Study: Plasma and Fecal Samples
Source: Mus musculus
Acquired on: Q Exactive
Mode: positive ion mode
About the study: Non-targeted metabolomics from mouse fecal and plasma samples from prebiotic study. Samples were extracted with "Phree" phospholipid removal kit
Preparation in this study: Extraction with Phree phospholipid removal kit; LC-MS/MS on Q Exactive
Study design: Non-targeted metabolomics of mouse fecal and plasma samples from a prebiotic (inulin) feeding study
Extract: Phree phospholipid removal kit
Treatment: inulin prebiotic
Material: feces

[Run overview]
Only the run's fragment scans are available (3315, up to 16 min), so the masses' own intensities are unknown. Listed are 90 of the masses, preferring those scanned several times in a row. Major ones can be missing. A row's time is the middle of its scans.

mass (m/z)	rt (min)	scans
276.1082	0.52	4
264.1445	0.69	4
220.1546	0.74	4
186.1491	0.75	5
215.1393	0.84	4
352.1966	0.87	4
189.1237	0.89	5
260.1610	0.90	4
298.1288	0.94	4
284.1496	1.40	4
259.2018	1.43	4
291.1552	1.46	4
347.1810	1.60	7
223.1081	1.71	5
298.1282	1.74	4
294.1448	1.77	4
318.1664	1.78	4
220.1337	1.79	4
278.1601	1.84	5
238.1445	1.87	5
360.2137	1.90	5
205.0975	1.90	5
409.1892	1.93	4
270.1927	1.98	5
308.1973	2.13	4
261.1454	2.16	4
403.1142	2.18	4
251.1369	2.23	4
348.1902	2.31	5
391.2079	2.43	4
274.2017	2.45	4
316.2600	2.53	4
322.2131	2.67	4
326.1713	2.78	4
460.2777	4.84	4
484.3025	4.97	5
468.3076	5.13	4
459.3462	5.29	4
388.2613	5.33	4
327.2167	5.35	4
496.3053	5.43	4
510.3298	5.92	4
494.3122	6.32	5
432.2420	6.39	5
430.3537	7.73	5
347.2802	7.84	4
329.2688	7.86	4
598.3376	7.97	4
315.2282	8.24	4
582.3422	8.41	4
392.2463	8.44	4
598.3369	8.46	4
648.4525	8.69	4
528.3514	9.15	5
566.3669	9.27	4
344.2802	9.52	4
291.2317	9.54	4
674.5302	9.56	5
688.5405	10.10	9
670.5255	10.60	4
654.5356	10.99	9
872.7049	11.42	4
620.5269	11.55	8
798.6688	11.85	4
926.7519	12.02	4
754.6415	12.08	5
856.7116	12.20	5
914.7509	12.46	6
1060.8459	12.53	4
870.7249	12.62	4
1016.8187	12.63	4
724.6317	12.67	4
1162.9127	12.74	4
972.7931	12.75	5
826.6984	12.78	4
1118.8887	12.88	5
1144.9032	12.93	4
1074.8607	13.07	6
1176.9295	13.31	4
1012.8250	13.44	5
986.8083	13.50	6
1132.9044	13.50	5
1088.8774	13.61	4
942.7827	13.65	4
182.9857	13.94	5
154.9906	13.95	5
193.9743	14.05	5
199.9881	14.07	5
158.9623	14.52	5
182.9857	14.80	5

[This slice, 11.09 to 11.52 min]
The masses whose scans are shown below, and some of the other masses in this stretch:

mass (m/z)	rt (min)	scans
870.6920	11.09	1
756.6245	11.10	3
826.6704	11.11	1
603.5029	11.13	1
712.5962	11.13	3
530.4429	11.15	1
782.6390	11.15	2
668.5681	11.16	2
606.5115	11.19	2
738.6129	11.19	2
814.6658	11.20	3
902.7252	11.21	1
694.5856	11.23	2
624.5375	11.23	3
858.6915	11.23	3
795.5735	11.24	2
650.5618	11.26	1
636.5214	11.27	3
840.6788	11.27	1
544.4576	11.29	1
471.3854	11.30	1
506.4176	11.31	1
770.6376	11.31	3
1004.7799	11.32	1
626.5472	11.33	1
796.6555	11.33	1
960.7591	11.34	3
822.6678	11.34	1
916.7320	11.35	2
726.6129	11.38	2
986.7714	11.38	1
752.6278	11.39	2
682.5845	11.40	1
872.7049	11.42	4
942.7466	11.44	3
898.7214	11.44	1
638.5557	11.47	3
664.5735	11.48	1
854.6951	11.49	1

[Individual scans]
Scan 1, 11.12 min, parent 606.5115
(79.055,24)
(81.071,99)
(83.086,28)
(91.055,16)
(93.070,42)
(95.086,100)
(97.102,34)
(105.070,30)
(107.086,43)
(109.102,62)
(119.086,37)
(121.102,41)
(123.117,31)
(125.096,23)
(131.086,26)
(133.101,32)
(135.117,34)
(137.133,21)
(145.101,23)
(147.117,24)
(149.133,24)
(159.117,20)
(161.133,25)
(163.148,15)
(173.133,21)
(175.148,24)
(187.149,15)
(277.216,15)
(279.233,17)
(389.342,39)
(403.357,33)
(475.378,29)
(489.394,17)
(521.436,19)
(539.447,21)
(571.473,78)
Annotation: Likely formula C37H64O5 ([M+NH4]+, ion C37H68NO5+).
Peak assignments: 571.473 C37H63O4+ (H2O + NH3 lost); 539.447 C36H59O3+; 521.436 C36H57O2+; 489.394 C31H53O4+ (C6H15NO lost); 475.378 C30H51O4+ (C7H17NO lost); 403.357 C27H47O2+; 389.342 C26H45O2+; 279.233 C18H31O2+; 277.216 C18H29O2+; 187.149 C14H19+; 175.148 C13H19+; 173.133 C13H17+; 163.148 C12H19+; 161.133 C12H17+; 159.117 C12H15+; 149.133 C11H17+; 147.117 C11H15+; 145.101 C11H13+; 137.133 C10H17+; 135.117 C10H15+; 133.101 C10H13+; 131.086 C10H11+; 125.096 C8H13O+; 123.117 C9H15+; 121.102 C9H13+; 119.086 C9H11+; 109.102 C8H13+; 107.086 C8H11+; 105.070 C8H9+; 97.102 C7H13+; 95.086 C7H11+; 93.070 C7H9+; 91.055 C7H7+; 83.086 C6H11+; 81.071 C6H9+; 79.055 C6H7+

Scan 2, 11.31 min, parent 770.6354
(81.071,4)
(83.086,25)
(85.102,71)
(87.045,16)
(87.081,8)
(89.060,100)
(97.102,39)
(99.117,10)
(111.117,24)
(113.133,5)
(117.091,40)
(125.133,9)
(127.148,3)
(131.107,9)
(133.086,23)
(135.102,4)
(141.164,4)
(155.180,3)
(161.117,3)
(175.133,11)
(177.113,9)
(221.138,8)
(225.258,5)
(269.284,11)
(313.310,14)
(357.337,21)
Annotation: Ion formula probably C41H88NO11+.
Peak assignments: 357.337 C22H45O3+; 313.310 C20H41O2+; 269.284 C18H37O+; 225.258 C16H33+; 175.133 C9H19O3+; 131.107 C7H15O2+; 125.133 C9H17+; 117.091 C6H13O2+; 113.133 C8H17+; 111.117 C8H15+; 99.117 C7H15+; 97.102 C7H13+; 87.081 C5H11O+; 87.045 C4H7O2+; 85.102 C6H13+; 83.086 C6H11+

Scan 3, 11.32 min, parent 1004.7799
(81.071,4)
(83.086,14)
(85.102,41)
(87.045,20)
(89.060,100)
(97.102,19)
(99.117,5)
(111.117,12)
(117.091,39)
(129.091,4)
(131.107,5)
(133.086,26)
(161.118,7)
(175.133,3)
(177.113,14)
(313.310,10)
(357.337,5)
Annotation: By mass alone: 161.118 C8H17O3+, 133.086 C6H13O3+, 131.107 C7H15O2+, 117.091 C6H13O2+, 111.117 C8H15+, 99.117 C7H15+, 97.102 C7H13+, 89.060 C4H9O2+, 87.045 C4H7O2+, 85.102 C6H13+, 83.086 C6H11+.

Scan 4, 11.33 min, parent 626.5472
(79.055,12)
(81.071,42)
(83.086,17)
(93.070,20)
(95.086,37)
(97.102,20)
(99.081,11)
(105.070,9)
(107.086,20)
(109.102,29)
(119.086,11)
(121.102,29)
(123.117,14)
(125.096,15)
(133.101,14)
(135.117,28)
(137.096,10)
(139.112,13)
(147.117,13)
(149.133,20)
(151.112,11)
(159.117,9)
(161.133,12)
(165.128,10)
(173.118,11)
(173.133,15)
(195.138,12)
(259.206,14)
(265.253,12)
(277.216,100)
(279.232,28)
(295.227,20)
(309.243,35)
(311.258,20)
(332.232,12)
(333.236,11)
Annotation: By mass alone: 173.133 C13H17+, 173.118 C9H17O3+, 165.128 C11H17O+, 161.133 C12H17+, 159.117 C12H15+, 149.133 C11H17+, 147.117 C11H15+, 139.112 C9H15O+, 137.096 C9H13O+, 135.117 C10H15+, 133.101 C10H13+, 125.096 C8H13O+, 123.117 C9H15+, 121.102 C9H13+, 119.086 C9H11+, 109.102 C8H13+, 107.086 C8H11+, 105.070 C8H9+, 99.081 C6H11O+, 97.102 C7H13+, 95.086 C7H11+, 93.070 C7H9+, 83.086 C6H11+, 81.071 C6H9+, 79.055 C6H7+. Formula candidates: C36H72N3O5+, score 0.15.

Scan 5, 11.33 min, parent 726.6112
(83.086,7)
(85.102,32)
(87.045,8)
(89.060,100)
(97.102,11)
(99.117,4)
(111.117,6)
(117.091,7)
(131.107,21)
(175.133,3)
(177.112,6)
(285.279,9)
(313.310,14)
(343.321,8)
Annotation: By mass alone: 131.107 C7H15O2+, 117.091 C6H13O2+, 111.117 C8H15+, 97.102 C7H13+, 89.060 C4H9O2+, 87.045 C4H7O2+, 85.102 C6H13+, 83.086 C6H11+.

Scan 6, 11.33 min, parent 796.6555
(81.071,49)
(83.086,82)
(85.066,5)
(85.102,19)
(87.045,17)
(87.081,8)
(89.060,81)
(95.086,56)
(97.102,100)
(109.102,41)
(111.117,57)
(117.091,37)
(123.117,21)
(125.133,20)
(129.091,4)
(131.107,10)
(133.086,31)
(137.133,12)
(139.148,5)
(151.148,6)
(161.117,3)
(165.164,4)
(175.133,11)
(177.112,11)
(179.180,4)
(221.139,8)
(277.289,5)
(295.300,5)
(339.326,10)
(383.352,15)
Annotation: Ion formula probably C43H90NO11+. Another ion of the same compound would help confirm this.
Peak assignments: 383.352 C24H47O3+; 339.326 C22H43O2+; 295.300 C20H39O+; 277.289 C20H37+; 175.133 C9H19O3+; 151.148 C11H19+; 139.148 C10H19+; 137.133 C10H17+; 131.107 C7H15O2+; 125.133 C9H17+; 123.117 C9H15+; 117.091 C6H13O2+; 111.117 C8H15+; 109.102 C8H13+; 97.102 C7H13+; 95.086 C7H11+; 87.081 C5H11O+; 87.045 C4H7O2+; 85.102 C6H13+; 85.066 C5H9O+; 83.086 C6H11+; 81.071 C6H9+

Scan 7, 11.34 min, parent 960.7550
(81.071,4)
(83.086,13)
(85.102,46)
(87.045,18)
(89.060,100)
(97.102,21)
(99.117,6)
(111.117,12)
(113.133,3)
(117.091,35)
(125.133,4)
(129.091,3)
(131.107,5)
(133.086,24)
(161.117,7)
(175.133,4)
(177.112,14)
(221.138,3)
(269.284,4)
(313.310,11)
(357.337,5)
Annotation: Ion formula probably C50H106NO15+.
Peak assignments: 357.337 C22H45O3+; 313.310 C20H41O2+; 177.112 C8H17O4+; 161.117 C8H17O3+; 133.086 C6H13O3+; 131.107 C7H15O2+; 125.133 C9H17+; 117.091 C6H13O2+; 111.117 C8H15+; 99.117 C7H15+; 97.102 C7H13+; 89.060 C4H9O2+; 87.045 C4H7O2+; 85.102 C6H13+; 83.086 C6H11+

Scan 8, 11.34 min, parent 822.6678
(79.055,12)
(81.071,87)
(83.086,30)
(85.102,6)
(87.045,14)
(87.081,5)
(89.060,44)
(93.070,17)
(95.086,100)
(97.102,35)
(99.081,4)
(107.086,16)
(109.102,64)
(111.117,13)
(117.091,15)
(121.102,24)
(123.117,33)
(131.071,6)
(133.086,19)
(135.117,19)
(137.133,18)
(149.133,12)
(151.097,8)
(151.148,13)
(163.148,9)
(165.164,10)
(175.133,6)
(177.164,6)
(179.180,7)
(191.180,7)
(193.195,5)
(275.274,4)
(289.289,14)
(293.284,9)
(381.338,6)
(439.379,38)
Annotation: By mass alone: 165.164 C12H21+, 163.148 C12H19+, 151.148 C11H19+, 149.133 C11H17+, 137.133 C10H17+, 135.117 C10H15+, 133.086 C6H13O3+, 131.071 C6H11O3+, 123.117 C9H15+, 121.102 C9H13+, 117.091 C6H13O2+, 111.117 C8H15+, 109.102 C8H13+, 107.086 C8H11+, 97.102 C7H13+, 95.086 C7H11+, 93.070 C7H9+, 89.060 C4H9O2+, 87.045 C4H7O2+, 85.102 C6H13+, 83.086 C6H11+, 81.071 C6H9+, 79.055 C6H7+.

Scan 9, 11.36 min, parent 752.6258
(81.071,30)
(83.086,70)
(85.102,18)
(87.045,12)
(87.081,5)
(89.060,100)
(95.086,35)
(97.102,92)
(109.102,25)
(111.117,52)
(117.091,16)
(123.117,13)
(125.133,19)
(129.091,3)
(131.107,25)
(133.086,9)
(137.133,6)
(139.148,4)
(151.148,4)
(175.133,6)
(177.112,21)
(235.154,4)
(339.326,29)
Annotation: By mass alone: 137.133 C10H17+, 133.086 C6H13O3+, 131.107 C7H15O2+, 125.133 C9H17+, 123.117 C9H15+, 117.091 C6H13O2+, 111.117 C8H15+, 109.102 C8H13+, 97.102 C7H13+, 95.086 C7H11+, 89.060 C4H9O2+, 87.045 C4H7O2+, 85.102 C6H13+, 83.086 C6H11+, 81.071 C6H9+. Formula candidates: C41H86NO10+, score 0.34.

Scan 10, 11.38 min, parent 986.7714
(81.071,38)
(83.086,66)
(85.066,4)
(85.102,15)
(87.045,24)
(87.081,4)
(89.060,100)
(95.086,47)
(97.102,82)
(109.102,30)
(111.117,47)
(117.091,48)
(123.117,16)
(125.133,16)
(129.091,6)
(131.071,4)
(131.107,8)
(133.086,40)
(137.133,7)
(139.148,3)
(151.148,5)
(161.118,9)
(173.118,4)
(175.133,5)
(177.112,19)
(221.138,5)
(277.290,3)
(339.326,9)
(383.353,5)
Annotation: By mass alone: 161.118 C8H17O3+, 137.133 C10H17+, 133.086 C6H13O3+, 131.107 C7H15O2+, 129.091 C7H13O2+, 125.133 C9H17+, 123.117 C9H15+, 117.091 C6H13O2+, 111.117 C8H15+, 109.102 C8H13+, 97.102 C7H13+, 95.086 C7H11+, 89.060 C4H9O2+, 87.045 C4H7O2+, 85.102 C6H13+, 83.086 C6H11+, 81.071 C6H9+.

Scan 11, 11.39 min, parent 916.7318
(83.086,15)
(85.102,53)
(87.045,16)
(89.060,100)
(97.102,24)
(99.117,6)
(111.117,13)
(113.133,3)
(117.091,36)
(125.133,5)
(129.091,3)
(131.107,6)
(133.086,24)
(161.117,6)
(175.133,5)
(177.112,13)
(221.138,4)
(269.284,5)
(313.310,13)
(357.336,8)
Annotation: By mass alone: 161.117 C8H17O3+, 133.086 C6H13O3+, 131.107 C7H15O2+, 125.133 C9H17+, 117.091 C6H13O2+, 111.117 C8H15+, 99.117 C7H15+, 97.102 C7H13+, 89.060 C4H9O2+, 87.045 C4H7O2+, 85.102 C6H13+, 83.086 C6H11+.

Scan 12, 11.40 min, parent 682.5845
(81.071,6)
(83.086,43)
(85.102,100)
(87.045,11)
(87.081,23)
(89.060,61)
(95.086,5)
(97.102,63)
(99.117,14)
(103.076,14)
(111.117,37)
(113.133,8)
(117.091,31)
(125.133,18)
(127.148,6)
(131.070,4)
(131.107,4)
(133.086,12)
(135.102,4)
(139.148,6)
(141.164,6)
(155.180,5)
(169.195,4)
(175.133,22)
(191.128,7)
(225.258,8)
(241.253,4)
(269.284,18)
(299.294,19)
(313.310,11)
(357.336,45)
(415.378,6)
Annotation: Ion formula probably C37H80NO9+.
Peak assignments: 357.336 C22H45O3+; 313.310 C20H41O2+; 299.294 C19H39O2+; 269.284 C18H37O+; 225.258 C16H33+; 191.128 C9H19O4+; 175.133 C9H19O3+; 155.180 C11H23+; 141.164 C10H21+; 139.148 C10H19+; 135.102 C6H15O3+; 127.148 C9H19+; 125.133 C9H17+; 117.091 C6H13O2+; 113.133 C8H17+; 111.117 C8H15+; 103.076 C5H11O2+; 99.117 C7H15+; 97.102 C7H13+; 95.086 C7H11+; 87.081 C5H11O+; 87.045 C4H7O2+; 85.102 C6H13+; 83.086 C6H11+; 81.071 C6H9+

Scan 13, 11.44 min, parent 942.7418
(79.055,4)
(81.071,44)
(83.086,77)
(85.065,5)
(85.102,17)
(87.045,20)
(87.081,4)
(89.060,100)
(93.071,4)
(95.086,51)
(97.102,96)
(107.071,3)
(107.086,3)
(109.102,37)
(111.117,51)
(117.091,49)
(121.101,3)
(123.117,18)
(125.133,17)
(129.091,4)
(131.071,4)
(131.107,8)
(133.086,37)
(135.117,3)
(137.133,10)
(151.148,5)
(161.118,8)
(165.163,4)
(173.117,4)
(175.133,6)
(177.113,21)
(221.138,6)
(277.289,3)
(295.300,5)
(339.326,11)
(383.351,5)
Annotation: By mass alone: 161.118 C8H17O3+, 151.148 C11H19+, 137.133 C10H17+, 133.086 C6H13O3+, 131.107 C7H15O2+, 125.133 C9H17+, 123.117 C9H15+, 117.091 C6H13O2+, 111.117 C8H15+, 109.102 C8H13+, 97.102 C7H13+, 95.086 C7H11+, 89.060 C4H9O2+, 87.045 C4H7O2+, 85.102 C6H13+, 83.086 C6H11+, 81.071 C6H9+.

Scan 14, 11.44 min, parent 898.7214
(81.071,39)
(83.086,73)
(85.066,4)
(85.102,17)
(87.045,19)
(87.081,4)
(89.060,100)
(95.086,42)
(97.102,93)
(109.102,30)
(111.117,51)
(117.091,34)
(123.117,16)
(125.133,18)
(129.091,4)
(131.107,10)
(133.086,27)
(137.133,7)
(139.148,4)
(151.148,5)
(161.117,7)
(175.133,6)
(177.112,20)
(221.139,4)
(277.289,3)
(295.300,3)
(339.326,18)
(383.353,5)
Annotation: By mass alone: 161.117 C8H17O3+, 137.133 C10H17+, 133.086 C6H13O3+, 131.107 C7H15O2+, 125.133 C9H17+, 123.117 C9H15+, 117.091 C6H13O2+, 111.117 C8H15+, 109.102 C8H13+, 97.102 C7H13+, 95.086 C7H11+, 89.060 C4H9O2+, 87.045 C4H7O2+, 85.102 C6H13+, 83.086 C6H11+, 81.071 C6H9+.

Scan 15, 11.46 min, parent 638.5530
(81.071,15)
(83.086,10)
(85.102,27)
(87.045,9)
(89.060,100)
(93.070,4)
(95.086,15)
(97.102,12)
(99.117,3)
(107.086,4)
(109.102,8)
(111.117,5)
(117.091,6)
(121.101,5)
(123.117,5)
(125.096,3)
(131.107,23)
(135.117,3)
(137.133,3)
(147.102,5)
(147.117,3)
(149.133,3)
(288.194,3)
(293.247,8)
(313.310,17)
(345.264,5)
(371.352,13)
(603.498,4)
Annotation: By mass alone: 131.107 C7H15O2+, 117.091 C6H13O2+, 111.117 C8H15+, 109.102 C8H13+, 97.102 C7H13+, 95.086 C7H11+, 89.060 C4H9O2+, 87.045 C4H7O2+, 85.102 C6H13+, 83.086 C6H11+, 81.071 C6H9+. Formula candidates: C42H72NO3+, score 0.26.

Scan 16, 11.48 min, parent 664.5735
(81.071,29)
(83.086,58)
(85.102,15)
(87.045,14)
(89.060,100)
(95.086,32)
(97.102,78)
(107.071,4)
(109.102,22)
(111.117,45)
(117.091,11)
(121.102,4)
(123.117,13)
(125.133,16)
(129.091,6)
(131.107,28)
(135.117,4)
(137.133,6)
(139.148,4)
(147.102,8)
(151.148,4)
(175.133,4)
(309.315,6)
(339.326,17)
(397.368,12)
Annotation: By mass alone: 147.102 C7H15O3+, 137.133 C10H17+, 131.107 C7H15O2+, 129.091 C7H13O2+, 125.133 C9H17+, 123.117 C9H15+, 117.091 C6H13O2+, 111.117 C8H15+, 109.102 C8H13+, 97.102 C7H13+, 95.086 C7H11+, 89.060 C4H9O2+, 87.045 C4H7O2+, 85.102 C6H13+, 83.086 C6H11+, 81.071 C6H9+. Formula candidates: C37H78NO8+, score 0.42.

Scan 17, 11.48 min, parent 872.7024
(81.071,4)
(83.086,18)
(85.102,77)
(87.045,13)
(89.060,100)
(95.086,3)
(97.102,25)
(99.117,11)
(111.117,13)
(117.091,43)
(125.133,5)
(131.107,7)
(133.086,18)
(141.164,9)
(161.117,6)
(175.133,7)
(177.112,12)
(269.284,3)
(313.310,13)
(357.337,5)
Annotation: Ion formula probably C46H98NO13+.
Peak assignments: 357.337 C22H45O3+; 313.310 C20H41O2+; 175.133 C9H19O3+; 161.117 C8H17O3+; 141.164 C10H21+; 131.107 C7H15O2+; 125.133 C9H17+; 117.091 C6H13O2+; 111.117 C8H15+; 99.117 C7H15+; 97.102 C7H13+; 87.045 C4H7O2+; 85.102 C6H13+; 83.086 C6H11+
Candidates for C46H94O13 [M+NH4]+, with the chance of each: 15% CCCCCCCCCCCCCOCC(C)OCC(C)OCC(C)OCC(C)OCC(C)OCC(C)OCC(C)OCC(C)OCC(C)OCCOCCOCCO (in silico); 85% none of these

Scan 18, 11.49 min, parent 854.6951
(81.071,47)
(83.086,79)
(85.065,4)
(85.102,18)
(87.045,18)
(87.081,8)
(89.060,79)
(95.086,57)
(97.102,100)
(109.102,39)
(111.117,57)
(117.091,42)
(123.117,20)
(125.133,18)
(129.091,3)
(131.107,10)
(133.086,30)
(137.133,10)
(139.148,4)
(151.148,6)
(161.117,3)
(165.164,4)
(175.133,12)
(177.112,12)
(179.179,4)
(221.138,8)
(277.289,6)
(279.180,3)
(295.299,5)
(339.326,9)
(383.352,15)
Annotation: Ion formula probably C46H96NO12+. Another ion of the same compound would help confirm this.
Peak assignments: 383.352 C24H47O3+; 339.326 C22H43O2+; 295.299 C20H39O+; 277.289 C20H37+; 175.133 C9H19O3+; 151.148 C11H19+; 139.148 C10H19+; 137.133 C10H17+; 131.107 C7H15O2+; 125.133 C9H17+; 123.117 C9H15+; 117.091 C6H13O2+; 111.117 C8H15+; 109.102 C8H13+; 97.102 C7H13+; 95.086 C7H11+; 87.081 C5H11O+; 87.045 C4H7O2+; 85.102 C6H13+; 85.065 C5H9O+; 83.086 C6H11+; 81.071 C6H9+

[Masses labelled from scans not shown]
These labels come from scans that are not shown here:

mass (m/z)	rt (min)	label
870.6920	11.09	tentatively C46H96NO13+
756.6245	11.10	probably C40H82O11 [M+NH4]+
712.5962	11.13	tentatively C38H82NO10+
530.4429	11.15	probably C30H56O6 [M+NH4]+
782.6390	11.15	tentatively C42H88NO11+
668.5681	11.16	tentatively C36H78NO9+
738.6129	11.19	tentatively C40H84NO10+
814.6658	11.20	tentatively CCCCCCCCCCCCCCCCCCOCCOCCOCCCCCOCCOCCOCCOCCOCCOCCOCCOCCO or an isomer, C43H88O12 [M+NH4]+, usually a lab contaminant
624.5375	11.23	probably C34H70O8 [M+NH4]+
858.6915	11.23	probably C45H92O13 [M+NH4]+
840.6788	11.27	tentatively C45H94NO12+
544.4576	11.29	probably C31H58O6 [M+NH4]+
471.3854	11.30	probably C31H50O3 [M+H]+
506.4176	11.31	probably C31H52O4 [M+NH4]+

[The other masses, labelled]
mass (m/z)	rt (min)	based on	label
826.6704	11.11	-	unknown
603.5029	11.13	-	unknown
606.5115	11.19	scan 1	probably C37H64O5 [M+NH4]+
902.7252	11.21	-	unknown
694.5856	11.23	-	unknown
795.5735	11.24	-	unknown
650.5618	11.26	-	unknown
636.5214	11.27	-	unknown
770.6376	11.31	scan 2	tentatively C41H88NO11+
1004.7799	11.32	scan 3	unknown
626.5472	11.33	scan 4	unknown
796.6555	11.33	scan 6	tentatively C43H90NO11+
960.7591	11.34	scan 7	tentatively C50H106NO15+, in a PEG-type series, so probably a contaminant
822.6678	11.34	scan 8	unknown
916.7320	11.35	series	probably an ethoxylated polymer, in a series 44.026 Da apart in neutral mass
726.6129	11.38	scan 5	unknown
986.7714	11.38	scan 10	unknown
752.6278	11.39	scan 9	unknown
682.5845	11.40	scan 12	tentatively C37H80NO9+
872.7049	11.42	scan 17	tentatively C46H98NO13+, in a PEG-type series, so probably a contaminant
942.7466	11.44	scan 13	unknown
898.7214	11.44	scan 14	unknown
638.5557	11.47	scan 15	unknown
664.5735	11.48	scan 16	unknown
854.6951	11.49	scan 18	tentatively C46H96NO12+